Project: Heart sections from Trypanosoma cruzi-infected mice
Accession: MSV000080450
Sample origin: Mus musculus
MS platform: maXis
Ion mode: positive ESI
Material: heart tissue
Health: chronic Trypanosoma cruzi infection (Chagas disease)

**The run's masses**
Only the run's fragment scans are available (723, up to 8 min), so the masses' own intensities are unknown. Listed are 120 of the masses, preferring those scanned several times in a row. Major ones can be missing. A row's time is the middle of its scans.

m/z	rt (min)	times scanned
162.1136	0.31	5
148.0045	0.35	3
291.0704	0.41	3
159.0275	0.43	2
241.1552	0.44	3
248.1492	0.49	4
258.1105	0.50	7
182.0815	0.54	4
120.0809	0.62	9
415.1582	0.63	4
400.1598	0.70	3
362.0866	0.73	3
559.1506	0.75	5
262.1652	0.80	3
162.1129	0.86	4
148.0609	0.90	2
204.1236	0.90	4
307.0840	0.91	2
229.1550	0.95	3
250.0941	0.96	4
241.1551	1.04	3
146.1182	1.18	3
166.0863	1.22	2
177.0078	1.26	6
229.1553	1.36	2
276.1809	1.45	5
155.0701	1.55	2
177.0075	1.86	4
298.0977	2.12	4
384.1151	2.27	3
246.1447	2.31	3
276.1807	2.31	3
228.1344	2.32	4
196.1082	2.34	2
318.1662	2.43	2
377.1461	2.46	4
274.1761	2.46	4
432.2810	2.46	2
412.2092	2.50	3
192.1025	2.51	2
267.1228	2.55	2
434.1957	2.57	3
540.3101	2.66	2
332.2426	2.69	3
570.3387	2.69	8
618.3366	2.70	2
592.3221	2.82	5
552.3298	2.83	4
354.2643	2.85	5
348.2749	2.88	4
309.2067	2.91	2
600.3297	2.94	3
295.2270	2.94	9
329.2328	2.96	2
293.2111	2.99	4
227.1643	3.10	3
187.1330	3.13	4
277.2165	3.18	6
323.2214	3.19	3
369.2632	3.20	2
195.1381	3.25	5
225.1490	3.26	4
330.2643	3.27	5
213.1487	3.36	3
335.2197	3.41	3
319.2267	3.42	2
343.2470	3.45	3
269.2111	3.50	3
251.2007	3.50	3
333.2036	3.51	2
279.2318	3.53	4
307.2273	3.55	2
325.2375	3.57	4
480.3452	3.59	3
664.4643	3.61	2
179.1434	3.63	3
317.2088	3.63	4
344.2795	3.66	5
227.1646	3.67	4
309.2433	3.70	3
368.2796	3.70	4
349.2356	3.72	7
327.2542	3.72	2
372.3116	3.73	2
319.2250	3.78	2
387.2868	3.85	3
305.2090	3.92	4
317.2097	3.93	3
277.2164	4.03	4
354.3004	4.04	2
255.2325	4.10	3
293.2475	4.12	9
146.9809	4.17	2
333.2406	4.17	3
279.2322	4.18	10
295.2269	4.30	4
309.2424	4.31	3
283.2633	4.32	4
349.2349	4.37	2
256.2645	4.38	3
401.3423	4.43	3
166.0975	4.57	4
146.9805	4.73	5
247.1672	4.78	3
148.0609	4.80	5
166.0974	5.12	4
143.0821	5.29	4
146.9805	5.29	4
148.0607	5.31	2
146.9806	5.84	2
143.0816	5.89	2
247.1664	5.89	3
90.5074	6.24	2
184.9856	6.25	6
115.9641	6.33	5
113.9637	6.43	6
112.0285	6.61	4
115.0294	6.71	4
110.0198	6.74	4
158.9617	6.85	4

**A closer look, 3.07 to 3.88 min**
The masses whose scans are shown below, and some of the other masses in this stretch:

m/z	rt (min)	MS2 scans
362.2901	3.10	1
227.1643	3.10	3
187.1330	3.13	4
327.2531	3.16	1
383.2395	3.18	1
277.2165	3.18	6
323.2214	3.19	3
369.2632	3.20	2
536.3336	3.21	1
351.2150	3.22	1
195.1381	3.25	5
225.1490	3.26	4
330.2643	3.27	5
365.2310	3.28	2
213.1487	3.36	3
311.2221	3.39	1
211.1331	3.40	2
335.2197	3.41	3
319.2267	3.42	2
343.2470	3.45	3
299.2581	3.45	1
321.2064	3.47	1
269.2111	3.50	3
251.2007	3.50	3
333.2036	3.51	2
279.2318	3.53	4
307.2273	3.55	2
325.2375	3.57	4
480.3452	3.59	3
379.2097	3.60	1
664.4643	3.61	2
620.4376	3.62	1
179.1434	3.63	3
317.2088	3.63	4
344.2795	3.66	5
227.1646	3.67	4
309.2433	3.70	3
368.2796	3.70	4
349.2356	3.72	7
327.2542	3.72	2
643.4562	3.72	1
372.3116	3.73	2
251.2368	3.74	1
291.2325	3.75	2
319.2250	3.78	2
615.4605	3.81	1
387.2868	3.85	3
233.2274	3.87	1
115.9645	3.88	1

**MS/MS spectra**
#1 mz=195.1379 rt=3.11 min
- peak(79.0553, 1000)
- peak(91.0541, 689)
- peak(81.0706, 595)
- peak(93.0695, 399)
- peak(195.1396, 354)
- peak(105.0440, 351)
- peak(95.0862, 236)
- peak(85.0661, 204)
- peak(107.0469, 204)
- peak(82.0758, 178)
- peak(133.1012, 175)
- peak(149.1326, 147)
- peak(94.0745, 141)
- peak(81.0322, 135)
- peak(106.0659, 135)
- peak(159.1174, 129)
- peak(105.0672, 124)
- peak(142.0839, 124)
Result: Ion formula C12H19O2+; adduct and structure open. Confidence 1.00.
Fragment ions:
195.1396 C12H19O2+ precursor
159.1174 C12H15+
149.1326 C11H17+
133.1012 C10H13+
95.0862 C7H11+
93.0695 C7H9+
91.0541 C7H7+
85.0661 C5H9O+
81.0706 C6H9+
81.0322 C5H5O+
79.0553 C6H7+

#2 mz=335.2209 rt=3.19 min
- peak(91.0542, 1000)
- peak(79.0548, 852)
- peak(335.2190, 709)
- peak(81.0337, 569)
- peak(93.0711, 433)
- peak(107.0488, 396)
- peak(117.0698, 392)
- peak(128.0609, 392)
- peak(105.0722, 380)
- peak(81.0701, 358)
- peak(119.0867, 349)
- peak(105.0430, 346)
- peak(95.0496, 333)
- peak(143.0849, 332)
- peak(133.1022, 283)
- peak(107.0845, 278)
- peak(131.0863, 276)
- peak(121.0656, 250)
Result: Formula only (level 4): ion C20H31O4+; adduct uncertain.
Fragment ions:
335.2190 C20H31O4+ precursor
143.0849 C11H11+
133.1022 C10H13+
131.0863 C10H11+
121.0656 C8H9O+
119.0867 C9H11+
117.0698 C9H9+
107.0845 C8H11+
107.0488 C7H7O+
95.0496 C6H7O+
93.0711 C7H9+
91.0542 C7H7+
81.0701 C6H9+
81.0337 C5H5O+
79.0548 C6H7+

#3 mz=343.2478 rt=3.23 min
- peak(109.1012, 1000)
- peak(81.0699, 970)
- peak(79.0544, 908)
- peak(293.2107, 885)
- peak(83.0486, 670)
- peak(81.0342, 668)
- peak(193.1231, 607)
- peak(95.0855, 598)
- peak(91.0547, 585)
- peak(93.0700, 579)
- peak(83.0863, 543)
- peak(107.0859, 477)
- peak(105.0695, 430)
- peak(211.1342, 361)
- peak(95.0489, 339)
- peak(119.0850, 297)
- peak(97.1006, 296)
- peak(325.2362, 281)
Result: Ion C19H35O5+, likely [M+H]+ of C19H34O5; structure open. Confidence 0.83.
Fragment ions:
325.2362 C19H33O4+
293.2107 C18H29O3+
211.1342 C12H19O3+
119.0850 C9H11+
109.1012 C8H13+
107.0859 C8H11+
105.0695 C8H9+
97.1006 C7H13+
95.0855 C7H11+
95.0489 C6H7O+
93.0700 C7H9+
91.0547 C7H7+
83.0863 C6H11+
83.0486 C5H7O+
81.0699 C6H9+
81.0342 C5H5O+
79.0544 C6H7+

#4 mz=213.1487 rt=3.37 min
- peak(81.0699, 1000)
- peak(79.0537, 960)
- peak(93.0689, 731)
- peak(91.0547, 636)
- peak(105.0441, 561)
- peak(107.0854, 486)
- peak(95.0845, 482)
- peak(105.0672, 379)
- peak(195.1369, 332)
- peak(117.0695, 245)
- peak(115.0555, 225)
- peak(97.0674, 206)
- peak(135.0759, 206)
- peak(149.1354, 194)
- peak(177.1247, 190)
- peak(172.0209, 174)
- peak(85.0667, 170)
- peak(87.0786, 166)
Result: Ion C12H21O3+, likely [M+H-H2O]+ of C12H22O4; structure open. A better scan would help confirm this. Confidence 0.77.
Possible structures for C12H20O3 [M+H]+ (probability):
Dihydrojasmonic Acid, CCCCCC1C(=O)CCC1CC(=O)O, p=0.14
other, p=0.86
Fragment ions:
195.1369 C12H19O2+
117.0695 C9H9+
115.0555 C9H7+
107.0854 C8H11+
95.0845 C7H11+
93.0689 C7H9+
91.0547 C7H7+
81.0699 C6H9+
79.0537 C6H7+

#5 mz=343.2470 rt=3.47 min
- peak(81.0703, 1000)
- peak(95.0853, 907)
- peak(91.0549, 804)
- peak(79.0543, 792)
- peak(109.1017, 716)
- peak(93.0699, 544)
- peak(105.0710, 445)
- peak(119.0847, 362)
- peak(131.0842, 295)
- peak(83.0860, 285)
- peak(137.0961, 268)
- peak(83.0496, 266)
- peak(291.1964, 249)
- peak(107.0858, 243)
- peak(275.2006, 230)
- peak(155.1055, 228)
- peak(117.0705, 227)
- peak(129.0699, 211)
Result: Ion C19H35O5+, likely [M+H]+ of C19H34O5; structure open. Confidence 0.80.
Fragment ions:
291.1964 C18H27O3+
275.2006 C18H27O2+
155.1055 C9H15O2+
137.0961 C9H13O+
131.0842 C10H11+
129.0699 C10H9+
119.0847 C9H11+
117.0705 C9H9+
109.1017 C8H13+
107.0858 C8H11+
105.0710 C8H9+
95.0853 C7H11+
93.0699 C7H9+
91.0549 C7H7+
83.0860 C6H11+
83.0496 C5H7O+
81.0703 C6H9+
79.0543 C6H7+

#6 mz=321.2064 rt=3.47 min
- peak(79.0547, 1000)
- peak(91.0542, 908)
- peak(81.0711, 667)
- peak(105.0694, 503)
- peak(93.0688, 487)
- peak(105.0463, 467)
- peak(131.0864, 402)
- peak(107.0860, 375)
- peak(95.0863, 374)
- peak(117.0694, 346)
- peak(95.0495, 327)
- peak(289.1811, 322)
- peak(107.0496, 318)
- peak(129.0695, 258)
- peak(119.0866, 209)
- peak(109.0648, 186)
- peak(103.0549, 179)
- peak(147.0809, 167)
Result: Ion formula C19H29O4+; adduct and structure open. Confidence 1.00.
Fragment ions:
289.1811 C18H25O3+
147.0809 C10H11O+
131.0864 C10H11+
129.0695 C10H9+
119.0866 C9H11+
117.0694 C9H9+
109.0648 C7H9O+
107.0860 C8H11+
107.0496 C7H7O+
105.0694 C8H9+
103.0549 C8H7+
95.0863 C7H11+
95.0495 C6H7O+
93.0688 C7H9+
91.0542 C7H7+
81.0711 C6H9+
79.0547 C6H7+

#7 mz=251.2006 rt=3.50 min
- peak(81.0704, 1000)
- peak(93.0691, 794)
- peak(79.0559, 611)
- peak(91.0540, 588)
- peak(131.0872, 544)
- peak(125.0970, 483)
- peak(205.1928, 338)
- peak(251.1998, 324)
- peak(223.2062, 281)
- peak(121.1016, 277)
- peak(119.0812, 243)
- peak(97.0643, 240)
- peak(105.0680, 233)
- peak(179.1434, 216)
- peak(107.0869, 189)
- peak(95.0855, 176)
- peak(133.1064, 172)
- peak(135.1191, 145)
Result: Ion formula C16H27O2+; adduct and structure open. Confidence 0.95.
Fragment ions:
251.1998 C16H27O2+ precursor
223.2062 C15H27O+
179.1434 C12H19O+
131.0872 C10H11+
125.0970 C8H13O+
121.1016 C9H13+
107.0869 C8H11+
97.0643 C6H9O+
95.0855 C7H11+
93.0691 C7H9+
91.0540 C7H7+
81.0704 C6H9+
79.0559 C6H7+

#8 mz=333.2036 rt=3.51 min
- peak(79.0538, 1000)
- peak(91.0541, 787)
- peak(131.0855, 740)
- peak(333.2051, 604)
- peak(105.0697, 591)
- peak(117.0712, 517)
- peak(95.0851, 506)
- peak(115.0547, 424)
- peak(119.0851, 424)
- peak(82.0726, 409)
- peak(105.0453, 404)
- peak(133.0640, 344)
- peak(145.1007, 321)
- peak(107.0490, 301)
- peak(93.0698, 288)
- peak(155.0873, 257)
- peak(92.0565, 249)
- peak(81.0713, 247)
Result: Tentative composition C20H29O4+. Confidence 0.70.
Fragment ions:
333.2051 C20H29O4+ precursor
155.0873 C12H11+
145.1007 C11H13+
133.0640 C9H9O+
131.0855 C10H11+
119.0851 C9H11+
117.0712 C9H9+
115.0547 C9H7+
107.0490 C7H7O+
105.0697 C8H9+
95.0851 C7H11+
93.0698 C7H9+
91.0541 C7H7+
81.0713 C6H9+
79.0538 C6H7+

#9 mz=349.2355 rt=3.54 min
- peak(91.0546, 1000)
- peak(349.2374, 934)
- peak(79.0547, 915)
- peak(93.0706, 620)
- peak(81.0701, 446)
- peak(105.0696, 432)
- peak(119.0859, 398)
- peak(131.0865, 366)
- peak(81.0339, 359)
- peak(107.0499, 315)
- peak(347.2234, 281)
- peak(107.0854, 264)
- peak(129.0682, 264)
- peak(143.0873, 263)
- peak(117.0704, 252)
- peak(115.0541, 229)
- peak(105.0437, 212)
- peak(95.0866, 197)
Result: Tentative composition C19H34NaO4+. This ion alone may not settle the call. Confidence 0.83.
Fragment ions:
349.2374 C19H34NaO4+ precursor
143.0873 C11H11+
131.0865 C10H11+
119.0859 C9H11+
117.0704 C9H9+
115.0541 C9H7+
107.0854 C8H11+
107.0499 C7H7O+
105.0696 C8H9+
95.0866 C7H11+
93.0706 C7H9+
91.0546 C7H7+
81.0701 C6H9+
81.0339 C5H5O+
79.0547 C6H7+

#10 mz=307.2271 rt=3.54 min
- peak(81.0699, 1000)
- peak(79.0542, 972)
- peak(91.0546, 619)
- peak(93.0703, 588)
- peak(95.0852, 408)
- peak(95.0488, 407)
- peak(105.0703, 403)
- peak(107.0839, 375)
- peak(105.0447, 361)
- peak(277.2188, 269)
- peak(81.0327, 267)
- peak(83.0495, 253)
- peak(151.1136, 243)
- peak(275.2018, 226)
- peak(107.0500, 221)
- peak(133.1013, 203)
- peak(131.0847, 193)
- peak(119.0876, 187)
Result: Ion formula C19H31O3+; adduct and structure open. Confidence 1.00.
Fragment ions:
277.2188 C18H29O2+
275.2018 C18H27O2+
133.1013 C10H13+
131.0847 C10H11+
107.0500 C7H7O+
105.0703 C8H9+
95.0852 C7H11+
95.0488 C6H7O+
93.0703 C7H9+
91.0546 C7H7+
83.0495 C5H7O+
81.0699 C6H9+
81.0327 C5H5O+
79.0542 C6H7+

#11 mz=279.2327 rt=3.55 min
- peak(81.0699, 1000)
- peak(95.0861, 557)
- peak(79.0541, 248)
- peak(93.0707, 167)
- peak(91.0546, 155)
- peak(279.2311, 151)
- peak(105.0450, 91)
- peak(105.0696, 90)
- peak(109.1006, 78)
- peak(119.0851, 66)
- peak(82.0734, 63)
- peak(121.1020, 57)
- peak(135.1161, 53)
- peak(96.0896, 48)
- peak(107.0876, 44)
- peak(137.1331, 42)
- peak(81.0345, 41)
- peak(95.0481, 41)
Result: Probably FA 18:3, C18H30O2, as [M+H]+. Confidence 0.80.
Fragment ions:
279.2311 C18H31O2+ precursor
137.1331 C10H17+
135.1161 C10H15+
121.1020 C9H13+
119.0851 C9H11+
109.1006 C8H13+
105.0696 C8H9+
95.0861 C7H11+
95.0481 C6H7O+
93.0707 C7H9+
91.0546 C7H7+
81.0699 C6H9+
81.0345 C5H5O+
79.0541 C6H7+

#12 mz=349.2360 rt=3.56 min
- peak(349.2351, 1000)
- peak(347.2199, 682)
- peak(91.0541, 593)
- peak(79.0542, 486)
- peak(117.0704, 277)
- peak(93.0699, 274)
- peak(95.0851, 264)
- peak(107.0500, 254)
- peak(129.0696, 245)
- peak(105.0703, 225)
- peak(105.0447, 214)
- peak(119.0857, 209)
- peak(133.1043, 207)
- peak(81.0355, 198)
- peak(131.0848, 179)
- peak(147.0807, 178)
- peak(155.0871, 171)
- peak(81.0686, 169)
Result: Ion formula C21H33O4+; adduct and structure open. A better scan would help confirm this. Confidence 0.96.
Fragment ions:
349.2351 C21H33O4+ precursor
155.0871 C12H11+
147.0807 C10H11O+
131.0848 C10H11+
129.0696 C10H9+
119.0857 C9H11+
117.0704 C9H9+
107.0500 C7H7O+
105.0703 C8H9+
95.0851 C7H11+
93.0699 C7H9+
91.0541 C7H7+
81.0686 C6H9+
79.0542 C6H7+

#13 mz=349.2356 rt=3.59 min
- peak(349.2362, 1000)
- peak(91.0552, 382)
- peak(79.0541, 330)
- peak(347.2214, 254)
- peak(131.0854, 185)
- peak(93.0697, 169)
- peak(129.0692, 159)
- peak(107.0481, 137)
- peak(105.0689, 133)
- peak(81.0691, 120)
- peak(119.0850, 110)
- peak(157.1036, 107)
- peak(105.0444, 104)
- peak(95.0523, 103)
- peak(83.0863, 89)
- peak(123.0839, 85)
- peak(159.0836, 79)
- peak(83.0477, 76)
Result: Tentative composition C19H34NaO4+. This ion alone may not settle the call. Confidence 0.90.
Fragment ions:
349.2362 C19H34NaO4+ precursor
131.0854 C10H11+
119.0850 C9H11+
93.0697 C7H9+
91.0552 C7H7+
83.0863 C6H11+
79.0541 C6H7+

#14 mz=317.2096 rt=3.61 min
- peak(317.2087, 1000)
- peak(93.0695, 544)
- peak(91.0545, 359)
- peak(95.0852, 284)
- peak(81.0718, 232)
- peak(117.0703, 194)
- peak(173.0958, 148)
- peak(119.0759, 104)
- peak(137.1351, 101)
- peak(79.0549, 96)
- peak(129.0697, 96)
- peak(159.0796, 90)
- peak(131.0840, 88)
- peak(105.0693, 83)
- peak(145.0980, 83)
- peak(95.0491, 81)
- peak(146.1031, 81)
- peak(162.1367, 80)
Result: Tentative composition C20H29O3+. Confidence 0.87.
Fragment ions:
317.2087 C20H29O3+ precursor
173.0958 C12H13O+
159.0796 C11H11O+
129.0697 C10H9+
117.0703 C9H9+
105.0693 C8H9+
95.0852 C7H11+
95.0491 C6H7O+
93.0695 C7H9+
91.0545 C7H7+
79.0549 C6H7+

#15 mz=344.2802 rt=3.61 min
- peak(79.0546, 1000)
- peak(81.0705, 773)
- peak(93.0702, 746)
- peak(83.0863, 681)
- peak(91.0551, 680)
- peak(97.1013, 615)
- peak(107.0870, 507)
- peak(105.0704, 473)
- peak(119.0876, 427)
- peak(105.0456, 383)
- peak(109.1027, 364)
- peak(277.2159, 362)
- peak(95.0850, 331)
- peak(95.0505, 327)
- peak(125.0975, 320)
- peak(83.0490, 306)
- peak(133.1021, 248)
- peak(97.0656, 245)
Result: Ion C19H38NO4+, likely [M+NH4]+ of C19H34O4; structure open. Confidence 0.89.
Fragment ions:
277.2159 C18H29O2+
133.1021 C10H13+
125.0975 C8H13O+
109.1027 C8H13+
107.0870 C8H11+
105.0704 C8H9+
97.1013 C7H13+
97.0656 C6H9O+
95.0850 C7H11+
95.0505 C6H7O+
93.0702 C7H9+
91.0551 C7H7+
83.0863 C6H11+
83.0490 C5H7O+
81.0705 C6H9+
79.0546 C6H7+

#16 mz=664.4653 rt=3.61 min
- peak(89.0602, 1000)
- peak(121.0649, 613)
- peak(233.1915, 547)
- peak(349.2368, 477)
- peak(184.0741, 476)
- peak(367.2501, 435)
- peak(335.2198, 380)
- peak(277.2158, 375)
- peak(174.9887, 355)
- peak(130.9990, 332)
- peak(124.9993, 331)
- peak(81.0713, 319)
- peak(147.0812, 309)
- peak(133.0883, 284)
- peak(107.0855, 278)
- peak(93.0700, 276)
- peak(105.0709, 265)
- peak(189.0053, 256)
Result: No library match. No formula scored well. Small ions: 89.0602 C4H9O2+, 81.0713 C6H9+. Often a marker: 89.0602 (polyethylene glycol unit); isomers are possible.

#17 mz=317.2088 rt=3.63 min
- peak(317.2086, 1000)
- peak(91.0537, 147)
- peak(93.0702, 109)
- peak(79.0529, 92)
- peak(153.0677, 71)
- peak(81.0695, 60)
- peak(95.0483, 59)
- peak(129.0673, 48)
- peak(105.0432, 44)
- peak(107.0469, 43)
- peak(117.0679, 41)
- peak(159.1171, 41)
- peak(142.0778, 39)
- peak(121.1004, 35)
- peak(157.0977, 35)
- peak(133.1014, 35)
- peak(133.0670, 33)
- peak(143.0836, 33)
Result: Tentative composition C20H29O3+.

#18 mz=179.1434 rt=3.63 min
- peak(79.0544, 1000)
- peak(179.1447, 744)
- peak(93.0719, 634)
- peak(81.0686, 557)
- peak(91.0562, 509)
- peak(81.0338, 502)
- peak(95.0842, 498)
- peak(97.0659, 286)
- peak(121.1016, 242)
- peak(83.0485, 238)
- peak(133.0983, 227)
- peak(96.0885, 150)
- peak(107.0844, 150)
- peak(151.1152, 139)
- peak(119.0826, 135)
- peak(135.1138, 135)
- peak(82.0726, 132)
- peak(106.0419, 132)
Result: Ion formula C12H19O+; adduct and structure open. Confidence 1.00.
Fragment ions:
179.1447 C12H19O+ precursor
121.1016 C9H13+
107.0844 C8H11+
97.0659 C6H9O+
95.0842 C7H11+
83.0485 C5H7O+
81.0686 C6H9+
81.0338 C5H5O+
79.0544 C6H7+

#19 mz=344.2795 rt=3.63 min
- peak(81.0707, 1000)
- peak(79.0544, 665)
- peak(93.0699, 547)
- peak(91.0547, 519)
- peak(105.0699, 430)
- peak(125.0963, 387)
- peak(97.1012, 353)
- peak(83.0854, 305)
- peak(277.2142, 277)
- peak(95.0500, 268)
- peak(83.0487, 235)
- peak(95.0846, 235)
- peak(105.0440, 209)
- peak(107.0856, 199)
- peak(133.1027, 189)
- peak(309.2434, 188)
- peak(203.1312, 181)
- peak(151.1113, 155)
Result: Ion C19H38NO4+, likely [M+NH4]+ of C19H34O4; structure open. Confidence 0.90.
Fragment ions:
309.2434 C19H33O3+
277.2142 C18H29O2+
151.1113 C10H15O+
133.1027 C10H13+
125.0963 C8H13O+
107.0856 C8H11+
105.0699 C8H9+
97.1012 C7H13+
95.0846 C7H11+
95.0500 C6H7O+
93.0699 C7H9+
91.0547 C7H7+
83.0854 C6H11+
83.0487 C5H7O+
81.0707 C6H9+
79.0544 C6H7+

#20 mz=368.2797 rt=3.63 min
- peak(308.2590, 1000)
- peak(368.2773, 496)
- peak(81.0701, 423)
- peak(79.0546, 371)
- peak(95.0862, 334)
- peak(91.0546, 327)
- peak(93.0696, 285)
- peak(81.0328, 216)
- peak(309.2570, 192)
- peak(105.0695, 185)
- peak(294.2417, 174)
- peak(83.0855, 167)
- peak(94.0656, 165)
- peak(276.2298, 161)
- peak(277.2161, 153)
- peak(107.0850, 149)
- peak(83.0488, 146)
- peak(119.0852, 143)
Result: Tentative composition C21H38NO4+. Confidence 0.89.
Fragment ions:
368.2773 C21H38NO4+ precursor
308.2590 C19H34NO2+
294.2417 C18H32NO2+
277.2161 C18H29O2+
119.0852 C9H11+
107.0850 C8H11+
105.0695 C8H9+
95.0862 C7H11+
94.0656 C6H8N+
93.0696 C7H9+
91.0546 C7H7+
83.0855 C6H11+
83.0488 C5H7O+
81.0701 C6H9+
81.0328 C5H5O+
79.0546 C6H7+

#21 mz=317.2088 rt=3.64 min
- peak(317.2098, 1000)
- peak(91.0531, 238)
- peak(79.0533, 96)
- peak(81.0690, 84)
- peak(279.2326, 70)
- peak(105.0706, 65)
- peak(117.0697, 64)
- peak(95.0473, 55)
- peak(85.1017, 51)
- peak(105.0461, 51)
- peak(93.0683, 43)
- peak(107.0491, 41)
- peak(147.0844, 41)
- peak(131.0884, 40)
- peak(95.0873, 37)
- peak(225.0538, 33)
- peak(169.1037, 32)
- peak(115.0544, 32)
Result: Tentative composition C20H29O3+. Confidence 0.73.
Fragment ions:
317.2098 C20H29O3+ precursor
117.0697 C9H9+
115.0544 C9H7+
107.0491 C7H7O+
105.0706 C8H9+
91.0531 C7H7+
85.1017 C6H13+
81.0690 C6H9+
79.0533 C6H7+

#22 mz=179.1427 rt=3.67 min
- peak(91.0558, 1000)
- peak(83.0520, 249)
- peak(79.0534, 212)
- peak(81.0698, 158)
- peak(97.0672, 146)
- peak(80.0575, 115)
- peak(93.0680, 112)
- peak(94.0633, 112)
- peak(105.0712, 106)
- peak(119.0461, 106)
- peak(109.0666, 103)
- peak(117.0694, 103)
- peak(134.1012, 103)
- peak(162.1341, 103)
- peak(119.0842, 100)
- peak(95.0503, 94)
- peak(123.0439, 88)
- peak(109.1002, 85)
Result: Ion C12H19O+, likely [M+H]+ of C12H18O; structure open. Confidence 0.89.
Possible structures for C12H18O [M+H]+ (probability):
4-Methyl-1-phenyl-2-pentanol, CC(C)CC(O)Cc1ccccc1, p=0.21
3-Methyl-1-phenyl-3-pentanol, CCC(C)(O)CCc1ccccc1, p=0.06
CC12CCCCCC1=CC(=O)CC2, p=0.05
other, p=0.68
Fragment ions:
119.0842 C9H11+
117.0694 C9H9+
109.1002 C8H13+
105.0712 C8H9+
95.0503 C6H7O+
91.0558 C7H7+
81.0698 C6H9+
79.0534 C6H7+

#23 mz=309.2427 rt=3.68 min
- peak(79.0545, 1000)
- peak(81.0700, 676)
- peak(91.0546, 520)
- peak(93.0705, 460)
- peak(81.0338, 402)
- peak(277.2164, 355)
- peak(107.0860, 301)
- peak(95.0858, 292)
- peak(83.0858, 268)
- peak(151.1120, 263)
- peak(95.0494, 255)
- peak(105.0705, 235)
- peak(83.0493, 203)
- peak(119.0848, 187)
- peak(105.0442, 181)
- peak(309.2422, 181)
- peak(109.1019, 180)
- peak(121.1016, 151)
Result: Elutes with scan 15, and the two masses fit one molecule, C19H34O4, as [M+NH4]+ there and [M+H-H2O]+ here. The ion is then C19H33O3+.
Fragment ions:
309.2422 C19H33O3+ precursor
277.2164 C18H29O2+
151.1120 C10H15O+
121.1016 C9H13+
119.0848 C9H11+
109.1019 C8H13+
107.0860 C8H11+
105.0705 C8H9+
95.0858 C7H11+
95.0494 C6H7O+
93.0705 C7H9+
91.0546 C7H7+
83.0858 C6H11+
83.0493 C5H7O+
81.0700 C6H9+
81.0338 C5H5O+
79.0545 C6H7+

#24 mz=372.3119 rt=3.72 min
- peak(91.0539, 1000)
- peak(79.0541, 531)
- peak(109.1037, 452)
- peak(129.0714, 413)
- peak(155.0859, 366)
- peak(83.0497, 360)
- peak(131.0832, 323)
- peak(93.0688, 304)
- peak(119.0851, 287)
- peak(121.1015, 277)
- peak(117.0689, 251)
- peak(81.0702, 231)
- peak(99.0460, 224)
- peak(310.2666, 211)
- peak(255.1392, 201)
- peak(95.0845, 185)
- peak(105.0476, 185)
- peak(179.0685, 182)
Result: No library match. No formula scored well. Small ions: 155.0859 C12H11+, 121.1015 C9H13+, 81.0702 C6H9+.

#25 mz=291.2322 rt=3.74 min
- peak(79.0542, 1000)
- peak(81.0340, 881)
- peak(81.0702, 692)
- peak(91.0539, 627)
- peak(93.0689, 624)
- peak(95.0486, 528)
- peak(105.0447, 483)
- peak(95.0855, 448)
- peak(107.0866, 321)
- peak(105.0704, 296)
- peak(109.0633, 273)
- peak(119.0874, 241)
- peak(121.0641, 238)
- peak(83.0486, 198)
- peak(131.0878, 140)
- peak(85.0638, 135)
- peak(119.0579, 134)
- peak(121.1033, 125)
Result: Appears at about the same time as scan 15, and the two masses fit one molecule, C19H34O4, as [M+NH4]+ there and [M+H-2H2O]+ here. So this ion is probably C19H31O2+.
Fragment ions:
121.0641 C8H9O+
109.0633 C7H9O+
107.0866 C8H11+
105.0704 C8H9+
95.0855 C7H11+
95.0486 C6H7O+
93.0689 C7H9+
91.0539 C7H7+
85.0638 C5H9O+
83.0486 C5H7O+
81.0702 C6H9+
81.0340 C5H5O+
79.0542 C6H7+

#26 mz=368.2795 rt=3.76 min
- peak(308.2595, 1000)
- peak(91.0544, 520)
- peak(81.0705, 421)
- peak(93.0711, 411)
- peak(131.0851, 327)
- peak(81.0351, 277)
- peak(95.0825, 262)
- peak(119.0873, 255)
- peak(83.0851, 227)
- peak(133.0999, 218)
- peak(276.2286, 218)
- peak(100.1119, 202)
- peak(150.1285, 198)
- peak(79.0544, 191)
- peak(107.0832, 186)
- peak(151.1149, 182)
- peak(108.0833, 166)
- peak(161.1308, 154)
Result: Tentative composition C21H38NO4+. A better scan would help confirm this. Confidence 0.88.
Fragment ions:
308.2595 C19H34NO2+
150.1285 C10H16N+
133.0999 C10H13+
131.0851 C10H11+
100.1119 C6H14N+
93.0711 C7H9+
91.0544 C7H7+
83.0851 C6H11+
81.0705 C6H9+
81.0351 C5H5O+
79.0544 C6H7+

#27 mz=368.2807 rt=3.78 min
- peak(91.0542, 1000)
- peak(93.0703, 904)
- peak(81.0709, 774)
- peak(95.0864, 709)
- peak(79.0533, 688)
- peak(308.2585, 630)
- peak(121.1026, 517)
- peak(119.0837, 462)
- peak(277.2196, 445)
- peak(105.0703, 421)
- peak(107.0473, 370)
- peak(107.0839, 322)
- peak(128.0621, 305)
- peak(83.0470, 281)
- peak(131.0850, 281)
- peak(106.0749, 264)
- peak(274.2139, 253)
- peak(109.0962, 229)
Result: Tentative composition C21H38NO4+. A better scan would help confirm this. Confidence 0.88.
Fragment ions:
308.2585 C19H34NO2+
131.0850 C10H11+
121.1026 C9H13+
105.0703 C8H9+
95.0864 C7H11+
93.0703 C7H9+
91.0542 C7H7+
81.0709 C6H9+
79.0533 C6H7+

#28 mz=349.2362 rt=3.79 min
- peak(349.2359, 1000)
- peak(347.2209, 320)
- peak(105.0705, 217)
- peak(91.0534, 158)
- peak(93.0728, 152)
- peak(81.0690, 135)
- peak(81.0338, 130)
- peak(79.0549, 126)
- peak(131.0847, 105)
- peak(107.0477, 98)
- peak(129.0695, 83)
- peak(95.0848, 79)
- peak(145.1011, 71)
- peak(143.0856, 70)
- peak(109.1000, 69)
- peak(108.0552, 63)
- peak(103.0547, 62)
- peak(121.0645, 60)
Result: Comes out with scan 15, and together they fit one molecule, C19H34O4, as [M+NH4]+ there and [M+Na]+ here. Going by this scan only: Tentative composition C21H33O4+. Confidence 0.84.
Fragment ions:
349.2359 C21H33O4+ precursor
145.1011 C11H13+
143.0856 C11H11+
131.0847 C10H11+
129.0695 C10H9+
121.0645 C8H9O+
109.1000 C8H13+
107.0477 C7H7O+
105.0705 C8H9+
103.0547 C8H7+
95.0848 C7H11+
91.0534 C7H7+
81.0690 C6H9+
81.0338 C5H5O+
79.0549 C6H7+

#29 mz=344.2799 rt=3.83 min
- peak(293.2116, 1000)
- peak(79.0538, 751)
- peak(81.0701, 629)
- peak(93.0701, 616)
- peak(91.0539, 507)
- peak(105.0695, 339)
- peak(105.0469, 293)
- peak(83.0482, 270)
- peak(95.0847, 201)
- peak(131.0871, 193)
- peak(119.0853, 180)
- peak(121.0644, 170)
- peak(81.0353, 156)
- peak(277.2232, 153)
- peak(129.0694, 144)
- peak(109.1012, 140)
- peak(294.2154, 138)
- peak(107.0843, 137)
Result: Tentative composition C19H38NO4+. Confidence 0.56.
Fragment ions:
131.0871 C10H11+
129.0694 C10H9+
121.0644 C8H9O+
119.0853 C9H11+
109.1012 C8H13+
107.0843 C8H11+
105.0695 C8H9+
95.0847 C7H11+
93.0701 C7H9+
91.0539 C7H7+
83.0482 C5H7O+
81.0701 C6H9+
79.0538 C6H7+

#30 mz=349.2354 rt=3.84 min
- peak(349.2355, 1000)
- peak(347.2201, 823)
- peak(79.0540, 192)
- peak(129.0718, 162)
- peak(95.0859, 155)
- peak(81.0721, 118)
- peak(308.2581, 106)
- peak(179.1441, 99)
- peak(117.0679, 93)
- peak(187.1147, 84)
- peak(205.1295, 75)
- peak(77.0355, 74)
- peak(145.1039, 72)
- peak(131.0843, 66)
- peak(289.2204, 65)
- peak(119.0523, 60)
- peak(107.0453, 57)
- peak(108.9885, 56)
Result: This mass peaks at the same time as that of scan 15, and together they fit one molecule, C19H34O4, as [M+NH4]+ there and [M+Na]+ here. Going by this scan only: Tentative composition C21H33O4+. A better scan would help confirm this.

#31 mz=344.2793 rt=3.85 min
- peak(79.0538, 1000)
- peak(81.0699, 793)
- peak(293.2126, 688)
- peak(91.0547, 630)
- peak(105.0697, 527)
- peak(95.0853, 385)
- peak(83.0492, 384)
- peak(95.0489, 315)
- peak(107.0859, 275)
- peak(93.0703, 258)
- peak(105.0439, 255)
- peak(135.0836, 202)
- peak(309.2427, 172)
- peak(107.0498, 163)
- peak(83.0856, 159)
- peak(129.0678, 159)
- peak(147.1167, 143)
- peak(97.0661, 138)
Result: Tentative composition C19H38NO4+. Confidence 0.56.
Fragment ions:
309.2427 C19H33O3+
147.1167 C11H15+
107.0859 C8H11+
107.0498 C7H7O+
105.0697 C8H9+
97.0661 C6H9O+
95.0853 C7H11+
95.0489 C6H7O+
93.0703 C7H9+
91.0547 C7H7+
83.0856 C6H11+
83.0492 C5H7O+
81.0699 C6H9+
79.0538 C6H7+

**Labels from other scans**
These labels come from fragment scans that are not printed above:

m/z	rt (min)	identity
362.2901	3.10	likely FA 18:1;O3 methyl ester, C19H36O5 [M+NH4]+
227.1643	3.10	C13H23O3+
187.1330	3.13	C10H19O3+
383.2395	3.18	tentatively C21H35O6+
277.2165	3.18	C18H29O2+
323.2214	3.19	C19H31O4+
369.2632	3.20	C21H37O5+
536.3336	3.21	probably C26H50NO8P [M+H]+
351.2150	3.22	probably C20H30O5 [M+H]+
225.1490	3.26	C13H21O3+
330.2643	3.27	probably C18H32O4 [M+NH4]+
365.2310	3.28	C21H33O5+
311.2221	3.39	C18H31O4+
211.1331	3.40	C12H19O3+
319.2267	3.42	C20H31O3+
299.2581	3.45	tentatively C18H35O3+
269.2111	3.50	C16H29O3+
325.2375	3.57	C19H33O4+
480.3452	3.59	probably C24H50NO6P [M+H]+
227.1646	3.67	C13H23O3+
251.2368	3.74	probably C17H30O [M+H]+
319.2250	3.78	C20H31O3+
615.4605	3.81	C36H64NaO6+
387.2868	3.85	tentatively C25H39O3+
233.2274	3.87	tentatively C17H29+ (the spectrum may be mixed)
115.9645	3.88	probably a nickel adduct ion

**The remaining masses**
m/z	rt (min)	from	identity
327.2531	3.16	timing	probably [M+H-H2O]+ of the molecule that gives 362.2901 (likely FA 18:1;O3 methyl ester)
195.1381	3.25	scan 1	C12H19O2+
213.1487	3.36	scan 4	probably C12H22O4 [M+H-H2O]+
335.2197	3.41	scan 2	C20H31O4+
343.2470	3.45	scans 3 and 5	probably C19H34O5 [M+H]+
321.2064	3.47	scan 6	C19H29O4+
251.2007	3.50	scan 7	C16H27O2+
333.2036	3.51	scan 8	tentatively C20H29O4+
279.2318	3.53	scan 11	likely FA 18:3, C18H30O2 [M+H]+
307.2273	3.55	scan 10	C19H31O3+
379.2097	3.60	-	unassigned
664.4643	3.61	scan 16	unassigned
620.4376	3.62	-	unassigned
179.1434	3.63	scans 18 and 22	probably C12H18O [M+H]+
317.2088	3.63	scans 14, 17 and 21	tentatively C20H29O3+
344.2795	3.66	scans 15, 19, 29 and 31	probably C19H34O4 [M+NH4]+
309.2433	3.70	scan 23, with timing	probably [M+H-H2O]+ of the molecule that gives 344.2795 (C19H34O4)
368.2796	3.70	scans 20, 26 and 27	tentatively C21H38NO4+
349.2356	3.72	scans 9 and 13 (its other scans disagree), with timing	probably [M+Na]+ of the molecule that gives 344.2795 (C19H34O4)
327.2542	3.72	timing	probably [M+H]+ of the molecule that gives 344.2795 (C19H34O4)
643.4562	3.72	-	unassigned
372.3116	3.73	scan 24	unassigned
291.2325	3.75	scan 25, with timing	probably [M+H-2H2O]+ of the molecule that gives 344.2795 (C19H34O4)

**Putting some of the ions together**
- At 3.10 min, 2 masses probably come from one molecule, likely FA 18:1;O3 methyl ester (C19H36O5): 362.2901 [M+NH4]+ and 327.2531 [M+H-H2O]+.
- At 3.66 min, 5 masses probably come from one molecule, C19H34O4: 344.2795 [M+NH4]+, 327.2542 [M+H]+, 349.2356 [M+Na]+, 309.2433 [M+H-H2O]+ and 291.2325 [M+H-2H2O]+.